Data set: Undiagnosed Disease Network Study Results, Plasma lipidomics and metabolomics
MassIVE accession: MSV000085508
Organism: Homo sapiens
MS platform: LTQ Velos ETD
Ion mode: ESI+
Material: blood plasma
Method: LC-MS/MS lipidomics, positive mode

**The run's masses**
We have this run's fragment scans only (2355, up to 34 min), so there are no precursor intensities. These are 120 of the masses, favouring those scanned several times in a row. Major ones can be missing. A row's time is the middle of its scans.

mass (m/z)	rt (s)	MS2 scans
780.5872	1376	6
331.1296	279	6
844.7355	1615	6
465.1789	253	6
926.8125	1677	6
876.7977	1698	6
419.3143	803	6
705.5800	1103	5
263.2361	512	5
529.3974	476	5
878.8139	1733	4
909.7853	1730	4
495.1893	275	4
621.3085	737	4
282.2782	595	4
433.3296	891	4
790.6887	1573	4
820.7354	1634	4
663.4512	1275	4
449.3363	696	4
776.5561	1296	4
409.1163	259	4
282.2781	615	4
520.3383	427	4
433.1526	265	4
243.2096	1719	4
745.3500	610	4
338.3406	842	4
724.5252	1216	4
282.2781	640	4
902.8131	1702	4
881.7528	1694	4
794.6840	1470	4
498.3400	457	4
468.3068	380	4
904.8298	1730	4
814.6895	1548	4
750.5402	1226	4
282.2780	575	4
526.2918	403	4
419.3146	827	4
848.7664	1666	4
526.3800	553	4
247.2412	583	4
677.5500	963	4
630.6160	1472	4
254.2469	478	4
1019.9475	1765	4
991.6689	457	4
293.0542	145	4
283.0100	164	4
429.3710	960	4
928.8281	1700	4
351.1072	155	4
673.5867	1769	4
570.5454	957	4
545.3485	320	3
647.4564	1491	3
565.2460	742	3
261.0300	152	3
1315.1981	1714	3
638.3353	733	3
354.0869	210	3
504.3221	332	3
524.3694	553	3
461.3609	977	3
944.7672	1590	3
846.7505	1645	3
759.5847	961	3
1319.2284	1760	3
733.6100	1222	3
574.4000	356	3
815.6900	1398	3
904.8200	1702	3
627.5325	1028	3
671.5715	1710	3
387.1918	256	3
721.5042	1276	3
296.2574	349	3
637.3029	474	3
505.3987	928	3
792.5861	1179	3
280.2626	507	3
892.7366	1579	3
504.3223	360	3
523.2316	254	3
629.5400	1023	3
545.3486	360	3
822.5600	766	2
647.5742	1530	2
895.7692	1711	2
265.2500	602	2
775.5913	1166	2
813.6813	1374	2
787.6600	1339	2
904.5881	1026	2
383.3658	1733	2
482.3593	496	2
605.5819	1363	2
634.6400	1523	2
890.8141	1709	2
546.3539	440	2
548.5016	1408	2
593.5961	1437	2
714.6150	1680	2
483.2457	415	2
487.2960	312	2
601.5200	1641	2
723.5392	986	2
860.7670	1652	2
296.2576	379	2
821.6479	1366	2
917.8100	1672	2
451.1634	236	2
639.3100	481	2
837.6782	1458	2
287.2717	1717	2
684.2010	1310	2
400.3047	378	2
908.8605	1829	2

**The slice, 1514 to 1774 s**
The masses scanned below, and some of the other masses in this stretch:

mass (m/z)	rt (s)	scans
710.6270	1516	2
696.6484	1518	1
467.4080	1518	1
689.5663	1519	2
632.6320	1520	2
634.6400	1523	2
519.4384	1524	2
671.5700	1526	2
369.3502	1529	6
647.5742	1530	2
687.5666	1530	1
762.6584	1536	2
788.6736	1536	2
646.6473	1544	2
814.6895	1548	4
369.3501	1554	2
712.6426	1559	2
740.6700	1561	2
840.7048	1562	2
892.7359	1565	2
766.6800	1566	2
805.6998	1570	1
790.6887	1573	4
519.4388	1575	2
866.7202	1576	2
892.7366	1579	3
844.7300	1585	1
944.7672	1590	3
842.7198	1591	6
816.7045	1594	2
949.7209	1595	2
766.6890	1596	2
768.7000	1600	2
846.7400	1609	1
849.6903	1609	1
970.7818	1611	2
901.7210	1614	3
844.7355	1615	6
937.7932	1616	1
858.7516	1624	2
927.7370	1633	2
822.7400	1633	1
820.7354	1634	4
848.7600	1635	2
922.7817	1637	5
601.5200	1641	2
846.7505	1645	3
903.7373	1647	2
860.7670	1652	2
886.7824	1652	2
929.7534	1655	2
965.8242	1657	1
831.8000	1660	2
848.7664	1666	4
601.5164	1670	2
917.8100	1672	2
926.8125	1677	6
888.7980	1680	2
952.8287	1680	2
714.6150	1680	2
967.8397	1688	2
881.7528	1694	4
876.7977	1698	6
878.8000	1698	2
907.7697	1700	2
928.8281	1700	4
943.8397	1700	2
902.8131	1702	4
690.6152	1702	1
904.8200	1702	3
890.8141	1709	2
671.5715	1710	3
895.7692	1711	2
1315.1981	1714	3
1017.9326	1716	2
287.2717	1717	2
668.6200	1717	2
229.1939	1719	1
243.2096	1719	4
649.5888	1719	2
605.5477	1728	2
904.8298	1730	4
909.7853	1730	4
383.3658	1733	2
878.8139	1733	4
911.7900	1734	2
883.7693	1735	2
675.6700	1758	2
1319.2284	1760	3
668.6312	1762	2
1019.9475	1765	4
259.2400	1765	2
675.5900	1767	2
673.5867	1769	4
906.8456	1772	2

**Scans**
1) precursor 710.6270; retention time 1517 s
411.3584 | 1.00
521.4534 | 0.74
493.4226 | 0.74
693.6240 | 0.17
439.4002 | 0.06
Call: Ion formula C43H84NO6+; adduct and structure open. Class: Glycerolipids.
Assigned peaks: 493.4226 = C31H57O4+; 521.4534 = C33H61O4+ (loss of C10H23NO2)

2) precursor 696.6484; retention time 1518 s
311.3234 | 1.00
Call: Best ion formula, uncertain: C43H86NO5+. Some main peaks are unassigned, so the spectrum may be mixed.

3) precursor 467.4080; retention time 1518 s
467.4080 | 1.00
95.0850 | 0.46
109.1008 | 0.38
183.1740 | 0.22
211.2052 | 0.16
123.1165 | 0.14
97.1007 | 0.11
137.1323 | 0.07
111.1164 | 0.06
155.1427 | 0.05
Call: Best ion formula, uncertain: C29H55O4+.
Assigned peaks: 95.0850 = C7H11+; 97.1007 = C7H13+; 109.1008 = C8H13+; 111.1164 = C8H15+; 123.1165 = C9H15+; 137.1323 = C10H17+; 155.1427 = C10H19O+; 183.1740 = C12H23O+; 211.2052 = C14H27O+; 467.4080 = precursor

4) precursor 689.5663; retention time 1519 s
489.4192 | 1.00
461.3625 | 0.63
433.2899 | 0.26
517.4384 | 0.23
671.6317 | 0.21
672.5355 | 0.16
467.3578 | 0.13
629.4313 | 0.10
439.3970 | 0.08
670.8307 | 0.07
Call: Ion formula C41H78NaO6+; adduct and structure open. A better scan would help confirm this.

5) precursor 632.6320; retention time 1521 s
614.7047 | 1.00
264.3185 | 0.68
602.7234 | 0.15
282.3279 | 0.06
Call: Best ion formula, uncertain: C42H82NO2+. A better scan would help confirm this. Some main peaks are unassigned, so the spectrum may be mixed.

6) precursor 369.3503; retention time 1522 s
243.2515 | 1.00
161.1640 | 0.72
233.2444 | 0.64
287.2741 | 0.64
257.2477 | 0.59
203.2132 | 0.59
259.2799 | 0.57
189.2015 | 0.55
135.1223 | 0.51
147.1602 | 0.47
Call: Ion formula C27H45+; adduct and structure open. A better scan would help confirm this. Some main peaks are unassigned, so the spectrum may be mixed.

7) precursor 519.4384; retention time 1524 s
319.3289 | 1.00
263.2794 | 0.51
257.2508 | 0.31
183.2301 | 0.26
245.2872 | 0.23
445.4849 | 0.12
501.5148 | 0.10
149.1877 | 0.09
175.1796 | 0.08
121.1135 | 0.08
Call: Ion formula C33H59O4+; adduct and structure open. A better scan would help confirm this.

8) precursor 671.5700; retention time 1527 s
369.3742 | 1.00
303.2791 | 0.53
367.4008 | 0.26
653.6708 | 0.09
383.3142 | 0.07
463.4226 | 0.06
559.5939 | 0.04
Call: Best ion formula, uncertain: C47H75O2+. A better scan would help confirm this.

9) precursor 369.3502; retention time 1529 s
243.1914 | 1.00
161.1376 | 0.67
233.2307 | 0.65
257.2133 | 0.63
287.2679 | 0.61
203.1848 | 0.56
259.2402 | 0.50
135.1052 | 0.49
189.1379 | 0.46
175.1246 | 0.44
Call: Best ion formula, uncertain: C27H45+. A better scan would help confirm this. Some main peaks are unassigned, so the spectrum may be mixed.

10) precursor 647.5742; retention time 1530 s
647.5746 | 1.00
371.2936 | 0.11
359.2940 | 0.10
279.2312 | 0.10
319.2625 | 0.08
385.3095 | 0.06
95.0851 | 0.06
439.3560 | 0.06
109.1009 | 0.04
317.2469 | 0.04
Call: Best ion formula, uncertain: C45H75O2+.
Assigned peaks: 95.0851 = C7H11+; 109.1009 = C8H13+; 279.2312 = C18H31O2+; 317.2469 = C21H33O2+; 319.2625 = C21H35O2+; 359.2940 = C24H39O2+; 371.2936 = C25H39O2+; 385.3095 = C26H41O2+; 439.3560 = C30H47O2+; 647.5746 = precursor

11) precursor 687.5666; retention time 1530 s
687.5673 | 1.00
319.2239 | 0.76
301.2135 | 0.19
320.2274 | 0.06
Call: C45H76NaO3+; most likely C45H76O3 as [M+Na]+. No structure assigned. Class: Steroids and steroid derivatives.
Assigned peaks: 301.2135 = C18H30NaO2+; 319.2239 = C18H32NaO3+; 687.5673 = precursor

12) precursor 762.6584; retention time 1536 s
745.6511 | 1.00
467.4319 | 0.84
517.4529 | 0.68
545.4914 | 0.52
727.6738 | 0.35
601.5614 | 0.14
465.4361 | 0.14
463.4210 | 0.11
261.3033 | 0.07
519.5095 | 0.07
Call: Ion formula C47H88NO6+; adduct and structure open. A better scan would help confirm this.

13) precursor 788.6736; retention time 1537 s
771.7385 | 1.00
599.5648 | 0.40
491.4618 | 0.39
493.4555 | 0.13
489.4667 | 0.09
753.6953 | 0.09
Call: Best ion formula, uncertain: C49H90NO6+. A better scan would help confirm this. Some main peaks are unassigned, so the spectrum may be mixed.

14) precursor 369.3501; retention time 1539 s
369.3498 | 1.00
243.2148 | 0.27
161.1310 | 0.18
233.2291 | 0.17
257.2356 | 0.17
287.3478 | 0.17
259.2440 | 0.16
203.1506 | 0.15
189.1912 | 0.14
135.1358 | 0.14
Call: Ion formula C27H45+; adduct and structure open. A better scan would help confirm this.

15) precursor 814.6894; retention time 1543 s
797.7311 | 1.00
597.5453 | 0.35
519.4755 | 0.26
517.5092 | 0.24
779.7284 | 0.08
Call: Best ion formula, uncertain: C51H92NO6+. Some main peaks are unassigned, so the spectrum may be mixed.

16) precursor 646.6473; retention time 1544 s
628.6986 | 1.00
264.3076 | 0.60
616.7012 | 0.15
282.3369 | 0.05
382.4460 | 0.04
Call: Ion formula C43H84NO2+; adduct and structure open. A better scan would help confirm this. Some main peaks are unassigned, so the spectrum may be mixed.

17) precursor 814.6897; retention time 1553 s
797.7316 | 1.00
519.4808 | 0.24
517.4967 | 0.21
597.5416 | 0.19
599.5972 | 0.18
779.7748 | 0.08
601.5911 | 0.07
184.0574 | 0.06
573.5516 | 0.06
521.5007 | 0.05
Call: Best ion formula, uncertain: C51H92NO6+. A better scan would help confirm this. Some main peaks are unassigned, so the spectrum may be mixed.

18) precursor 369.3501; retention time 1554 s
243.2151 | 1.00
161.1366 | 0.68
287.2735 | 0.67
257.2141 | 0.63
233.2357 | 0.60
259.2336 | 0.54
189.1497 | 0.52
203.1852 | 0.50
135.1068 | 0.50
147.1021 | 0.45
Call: Best ion formula, uncertain: C27H45+. A better scan would help confirm this. Some main peaks are unassigned, so the spectrum may be mixed.

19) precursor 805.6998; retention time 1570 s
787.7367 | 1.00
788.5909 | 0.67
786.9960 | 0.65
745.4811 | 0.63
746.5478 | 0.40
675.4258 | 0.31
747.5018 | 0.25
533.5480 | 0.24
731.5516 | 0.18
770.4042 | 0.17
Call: Best ion formula, uncertain: C49H93N2O6+. This ion alone may not settle the call.

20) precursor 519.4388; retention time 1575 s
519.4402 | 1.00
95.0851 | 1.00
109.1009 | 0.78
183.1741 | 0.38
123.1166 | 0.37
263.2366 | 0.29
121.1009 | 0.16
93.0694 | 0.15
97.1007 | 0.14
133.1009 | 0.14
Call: Ion formula C33H59O4+; adduct and structure open. Class: Glycerolipids.
Assigned peaks: 93.0694 = C7H9+; 95.0851 = C7H11+; 97.1007 = C7H13+; 109.1009 = C8H13+; 121.1009 = C9H13+; 123.1166 = C9H15+; 133.1009 = C10H13+; 183.1741 = C12H23O+; 263.2366 = C18H31O+; 519.4402 = precursor

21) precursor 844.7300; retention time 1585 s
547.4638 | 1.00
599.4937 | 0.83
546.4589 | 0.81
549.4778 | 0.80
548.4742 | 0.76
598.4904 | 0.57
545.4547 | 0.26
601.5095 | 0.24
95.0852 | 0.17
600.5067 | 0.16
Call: Best ion formula, uncertain: C53H96NO6+. What was isolated is the M+2 isotope of that ion.

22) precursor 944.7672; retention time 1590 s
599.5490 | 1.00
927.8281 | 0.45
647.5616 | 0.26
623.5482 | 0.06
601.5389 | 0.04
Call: Ion formula C61H102NO6+; adduct and structure open. A better scan would help confirm this.
Assigned peaks: 601.5389 = C36H73O6+

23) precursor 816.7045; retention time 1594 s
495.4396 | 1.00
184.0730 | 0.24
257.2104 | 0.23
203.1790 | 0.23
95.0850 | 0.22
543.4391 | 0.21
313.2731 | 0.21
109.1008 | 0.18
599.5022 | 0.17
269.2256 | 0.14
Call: Lipid: TG 48:4 (C51H90O6, [M+NH4]+).
Assigned peaks: 95.0850 = C7H11+; 109.1008 = C8H13+; 203.1790 = C15H23+; 257.2104 = C15H29O3+; 269.2256 = C20H29+; 313.2731 = C19H37O3+; 495.4396 = C31H59O4+; 543.4391 = C35H59O4+; 599.5022 = C39H67O4+

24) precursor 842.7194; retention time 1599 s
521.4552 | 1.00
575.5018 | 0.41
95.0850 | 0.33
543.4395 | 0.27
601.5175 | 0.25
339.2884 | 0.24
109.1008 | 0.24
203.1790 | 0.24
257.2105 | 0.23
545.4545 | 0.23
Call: Level 3: TG 50:5 | C53H92O6 | [M+NH4]+. Sum composition; the individual chains are not resolved.
Assigned peaks: 95.0850 = C7H11+; 109.1008 = C8H13+; 203.1790 = C15H23+; 257.2105 = C15H29O3+; 339.2884 = C21H39O3+; 521.4552 = C33H61O4+; 543.4395 = C35H59O4+; 545.4545 = C35H61O4+; 575.5018 = C37H67O4+; 601.5175 = C39H69O4+

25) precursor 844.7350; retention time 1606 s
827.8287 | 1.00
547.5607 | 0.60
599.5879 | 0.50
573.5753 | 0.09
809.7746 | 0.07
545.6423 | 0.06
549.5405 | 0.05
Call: Ion formula C53H98NO6+; adduct and structure open. A better scan would help confirm this.

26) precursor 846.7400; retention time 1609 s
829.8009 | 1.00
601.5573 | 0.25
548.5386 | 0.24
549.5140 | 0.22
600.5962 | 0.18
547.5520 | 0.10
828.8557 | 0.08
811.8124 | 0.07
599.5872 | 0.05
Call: Best ion formula, uncertain: C53H98NO6+. What was isolated is the M+2 isotope of that ion.

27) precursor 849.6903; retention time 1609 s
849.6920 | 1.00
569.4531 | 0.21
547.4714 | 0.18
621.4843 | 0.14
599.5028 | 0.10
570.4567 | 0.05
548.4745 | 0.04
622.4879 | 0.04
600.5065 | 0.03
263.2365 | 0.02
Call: Best ion formula, uncertain: C53H94NaO6+.
Assigned peaks: 263.2365 = C18H31O+; 547.4714 = C35H63O4+; 599.5028 = C39H67O4+; 621.4843 = C39H66NaO4+; 849.6920 = precursor

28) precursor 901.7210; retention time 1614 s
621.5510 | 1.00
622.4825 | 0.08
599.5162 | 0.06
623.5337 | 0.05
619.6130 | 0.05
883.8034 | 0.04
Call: Ion formula C57H98NaO6+; adduct and structure open. A better scan would help confirm this.

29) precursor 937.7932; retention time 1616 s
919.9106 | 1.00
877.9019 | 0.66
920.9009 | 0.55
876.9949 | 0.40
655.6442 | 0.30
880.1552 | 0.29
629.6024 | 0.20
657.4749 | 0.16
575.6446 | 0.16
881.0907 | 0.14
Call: Best ion formula, uncertain: C59H105N2O6+. This ion alone may not settle the call.

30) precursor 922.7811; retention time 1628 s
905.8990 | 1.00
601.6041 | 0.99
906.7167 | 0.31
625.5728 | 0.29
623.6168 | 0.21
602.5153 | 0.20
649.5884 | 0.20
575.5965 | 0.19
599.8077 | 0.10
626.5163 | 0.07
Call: Best ion formula, uncertain: C59H104NO6+.

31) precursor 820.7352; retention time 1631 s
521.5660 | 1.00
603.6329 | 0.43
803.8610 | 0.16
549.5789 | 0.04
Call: Best ion formula, uncertain: C51H98NO6+.
Assigned peaks: 521.5660 = C36H73O+

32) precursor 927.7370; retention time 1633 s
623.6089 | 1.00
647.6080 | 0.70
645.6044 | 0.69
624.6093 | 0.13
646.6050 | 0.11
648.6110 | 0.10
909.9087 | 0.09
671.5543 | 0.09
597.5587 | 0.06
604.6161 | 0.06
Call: C59H100NaO6+; most likely C59H100O6 as [M+Na]+. No structure assigned. Class: Glycerolipids. A better scan would help confirm this.
Assigned peaks: 647.6080 = C44H80NaO+; 671.5543 = C41H76NaO5+

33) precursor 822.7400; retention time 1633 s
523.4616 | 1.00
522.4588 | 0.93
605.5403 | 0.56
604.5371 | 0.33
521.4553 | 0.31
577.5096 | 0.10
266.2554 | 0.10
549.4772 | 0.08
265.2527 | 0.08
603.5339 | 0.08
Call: Best ion formula, uncertain: C51H98NO6+. What was isolated is the M+2 isotope of that ion.

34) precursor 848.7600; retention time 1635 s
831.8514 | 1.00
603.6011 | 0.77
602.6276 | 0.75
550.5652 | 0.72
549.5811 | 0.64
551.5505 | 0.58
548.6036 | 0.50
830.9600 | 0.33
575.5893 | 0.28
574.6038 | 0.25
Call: Best ion formula, uncertain: C53H100NO6+. What was isolated is the M+2 isotope of that ion.

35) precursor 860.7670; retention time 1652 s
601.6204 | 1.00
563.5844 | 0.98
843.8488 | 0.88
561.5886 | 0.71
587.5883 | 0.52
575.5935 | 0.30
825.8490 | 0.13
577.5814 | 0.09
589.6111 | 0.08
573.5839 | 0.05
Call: Best ion formula, uncertain: C54H102NO6+. A better scan would help confirm this.

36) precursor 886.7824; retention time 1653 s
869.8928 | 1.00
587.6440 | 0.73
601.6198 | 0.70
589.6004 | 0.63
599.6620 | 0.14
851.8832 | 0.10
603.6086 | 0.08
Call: Best ion formula, uncertain: C56H104NO6+.

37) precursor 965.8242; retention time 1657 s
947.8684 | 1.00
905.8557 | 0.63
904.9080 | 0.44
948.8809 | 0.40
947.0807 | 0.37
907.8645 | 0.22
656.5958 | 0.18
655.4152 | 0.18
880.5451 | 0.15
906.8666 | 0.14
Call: Best ion formula, uncertain: C61H109N2O6+. This ion alone may not settle the call.

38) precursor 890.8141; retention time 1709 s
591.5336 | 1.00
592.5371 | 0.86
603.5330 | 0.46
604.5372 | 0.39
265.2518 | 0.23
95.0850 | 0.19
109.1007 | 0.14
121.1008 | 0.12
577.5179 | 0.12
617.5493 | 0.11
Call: [M+NH4]+ of TG 53:2, C56H104O6 (rule-based lipid annotation).
Assigned peaks: 95.0850 = C7H11+; 109.1007 = C8H13+; 121.1008 = C9H13+; 265.2518 = C18H33O+; 577.5179 = C37H69O4+; 591.5336 = C38H71O4+; 603.5330 = C39H71O4+; 617.5493 = C40H73O4+

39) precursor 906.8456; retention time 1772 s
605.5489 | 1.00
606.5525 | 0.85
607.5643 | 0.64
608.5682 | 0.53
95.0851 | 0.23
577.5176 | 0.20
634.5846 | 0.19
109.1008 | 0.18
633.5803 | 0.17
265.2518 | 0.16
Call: [M+NH4]+ of TG 54:1, C57H108O6 (rule-based lipid annotation).
Assigned peaks: 95.0851 = C7H11+; 109.1008 = C8H13+; 265.2518 = C18H33O+; 577.5176 = C37H69O4+; 605.5489 = C39H73O4+; 607.5643 = C39H75O4+; 633.5803 = C41H77O4+

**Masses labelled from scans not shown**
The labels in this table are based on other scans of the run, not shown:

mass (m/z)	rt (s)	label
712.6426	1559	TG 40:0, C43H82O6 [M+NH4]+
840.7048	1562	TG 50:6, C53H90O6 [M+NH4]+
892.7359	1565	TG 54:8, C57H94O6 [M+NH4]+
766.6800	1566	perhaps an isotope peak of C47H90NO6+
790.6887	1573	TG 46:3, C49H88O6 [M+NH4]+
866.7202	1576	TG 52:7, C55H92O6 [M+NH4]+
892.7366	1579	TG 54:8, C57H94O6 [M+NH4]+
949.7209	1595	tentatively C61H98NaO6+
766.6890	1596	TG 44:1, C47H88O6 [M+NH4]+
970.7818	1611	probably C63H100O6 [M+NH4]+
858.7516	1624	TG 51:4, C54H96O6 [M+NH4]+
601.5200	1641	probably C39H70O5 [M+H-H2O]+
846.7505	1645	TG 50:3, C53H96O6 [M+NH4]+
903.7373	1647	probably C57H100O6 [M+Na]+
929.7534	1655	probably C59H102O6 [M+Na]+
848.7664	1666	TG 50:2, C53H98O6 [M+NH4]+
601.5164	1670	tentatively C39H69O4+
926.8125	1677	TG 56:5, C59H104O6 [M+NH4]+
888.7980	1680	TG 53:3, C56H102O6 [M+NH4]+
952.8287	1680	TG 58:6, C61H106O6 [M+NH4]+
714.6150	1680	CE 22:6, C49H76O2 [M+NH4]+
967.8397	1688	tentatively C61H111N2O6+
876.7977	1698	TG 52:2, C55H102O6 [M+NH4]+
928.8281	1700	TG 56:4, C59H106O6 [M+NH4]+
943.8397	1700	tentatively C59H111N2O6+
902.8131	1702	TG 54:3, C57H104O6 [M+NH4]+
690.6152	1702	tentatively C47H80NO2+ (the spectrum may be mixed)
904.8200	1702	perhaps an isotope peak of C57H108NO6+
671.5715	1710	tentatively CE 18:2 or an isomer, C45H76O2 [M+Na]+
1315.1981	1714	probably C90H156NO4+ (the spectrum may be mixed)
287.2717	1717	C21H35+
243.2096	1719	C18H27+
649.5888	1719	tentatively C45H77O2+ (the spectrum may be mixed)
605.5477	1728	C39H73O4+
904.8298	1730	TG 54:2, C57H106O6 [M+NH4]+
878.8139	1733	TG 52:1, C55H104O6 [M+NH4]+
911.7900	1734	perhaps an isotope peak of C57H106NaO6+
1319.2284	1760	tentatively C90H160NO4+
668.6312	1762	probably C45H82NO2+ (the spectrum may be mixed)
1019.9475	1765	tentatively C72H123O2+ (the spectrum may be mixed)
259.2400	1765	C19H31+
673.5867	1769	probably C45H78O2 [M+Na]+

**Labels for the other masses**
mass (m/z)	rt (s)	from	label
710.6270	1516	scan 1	C43H84NO6+
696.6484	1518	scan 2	tentatively C43H86NO5+ (the spectrum may be mixed)
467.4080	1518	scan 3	tentatively C29H55O4+
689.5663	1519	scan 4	probably C41H78NaO6+
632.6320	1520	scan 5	tentatively C42H82NO2+ (the spectrum may be mixed)
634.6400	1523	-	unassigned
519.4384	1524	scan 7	probably C33H59O4+
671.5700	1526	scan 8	tentatively C47H75O2+
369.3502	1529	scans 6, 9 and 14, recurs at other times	probably C27H45+ (the spectrum may be mixed) (perhaps background, or a peak's tail)
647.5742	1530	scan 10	tentatively C45H75O2+
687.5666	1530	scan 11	probably C45H76O3 [M+Na]+
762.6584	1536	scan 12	probably C47H88NO6+
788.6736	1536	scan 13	tentatively C49H90NO6+ (the spectrum may be mixed)
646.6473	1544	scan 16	probably C43H84NO2+ (the spectrum may be mixed)
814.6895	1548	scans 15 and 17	tentatively C51H92NO6+ (the spectrum may be mixed)
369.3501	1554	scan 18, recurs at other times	tentatively C27H45+ (the spectrum may be mixed) (perhaps background, or a peak's tail)
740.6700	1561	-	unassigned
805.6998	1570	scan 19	tentatively C49H93N2O6+
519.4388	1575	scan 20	C33H59O4+
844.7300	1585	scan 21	perhaps an isotope peak of C53H96NO6+
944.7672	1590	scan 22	probably C61H102NO6+
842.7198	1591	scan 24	TG 50:5, C53H92O6 [M+NH4]+
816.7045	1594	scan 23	TG 48:4, C51H90O6 [M+NH4]+
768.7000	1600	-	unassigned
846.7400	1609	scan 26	perhaps an isotope peak of C53H98NO6+
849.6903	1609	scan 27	tentatively C53H94NaO6+
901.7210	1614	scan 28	probably C57H98NaO6+
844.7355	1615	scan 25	probably C53H98NO6+
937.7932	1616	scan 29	tentatively C59H105N2O6+
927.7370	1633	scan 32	probably C59H100O6 [M+Na]+
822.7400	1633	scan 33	perhaps an isotope peak of C51H98NO6+
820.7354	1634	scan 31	tentatively C51H98NO6+
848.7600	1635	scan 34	perhaps an isotope peak of C53H100NO6+
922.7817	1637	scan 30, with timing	probably [M+NH4]+ of the molecule that gives 927.7370 (C59H100O6)
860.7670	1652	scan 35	tentatively C54H102NO6+
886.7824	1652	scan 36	tentatively C56H104NO6+
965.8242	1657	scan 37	tentatively C61H109N2O6+
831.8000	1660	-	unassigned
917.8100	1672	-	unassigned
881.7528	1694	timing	probably [M+Na]+ of the molecule that gives 876.7977 (TG 52:2)
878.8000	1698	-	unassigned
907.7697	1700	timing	probably [M+Na]+ of the molecule that gives 902.8131 (TG 54:3)
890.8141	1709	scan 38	TG 53:2, C56H104O6 [M+NH4]+
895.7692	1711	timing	probably [M+Na]+ of the molecule that gives 890.8141 (TG 53:2)
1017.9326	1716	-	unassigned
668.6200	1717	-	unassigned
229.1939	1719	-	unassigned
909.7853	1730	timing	probably [M+Na]+ of the molecule that gives 904.8298 (TG 54:2)
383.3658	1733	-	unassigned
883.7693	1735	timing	probably [M+Na]+ of the molecule that gives 878.8139 (TG 52:1)
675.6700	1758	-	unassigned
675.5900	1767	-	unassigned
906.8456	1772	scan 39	TG 54:1, C57H108O6 [M+NH4]+

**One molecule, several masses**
- At 1633 s, 2 masses probably come from one molecule, C59H100O6: 927.7370 [M+Na]+ and 922.7817 [M+NH4]+.
- At 1698 s, 2 masses probably come from one molecule, TG 52:2 (C55H102O6): 876.7977 [M+NH4]+ and 881.7528 [M+Na]+.
- At 1702 s, 2 masses probably come from one molecule, TG 54:3 (C57H104O6): 902.8131 [M+NH4]+ and 907.7697 [M+Na]+.
- At 1709 s, 2 masses probably come from one molecule, TG 53:2 (C56H104O6): 890.8141 [M+NH4]+ and 895.7692 [M+Na]+.
- At 1730 s, 2 masses probably come from one molecule, TG 54:2 (C57H106O6): 904.8298 [M+NH4]+ and 909.7853 [M+Na]+.
- At 1733 s, 2 masses probably come from one molecule, TG 52:1 (C55H104O6): 878.8139 [M+NH4]+ and 883.7693 [M+Na]+.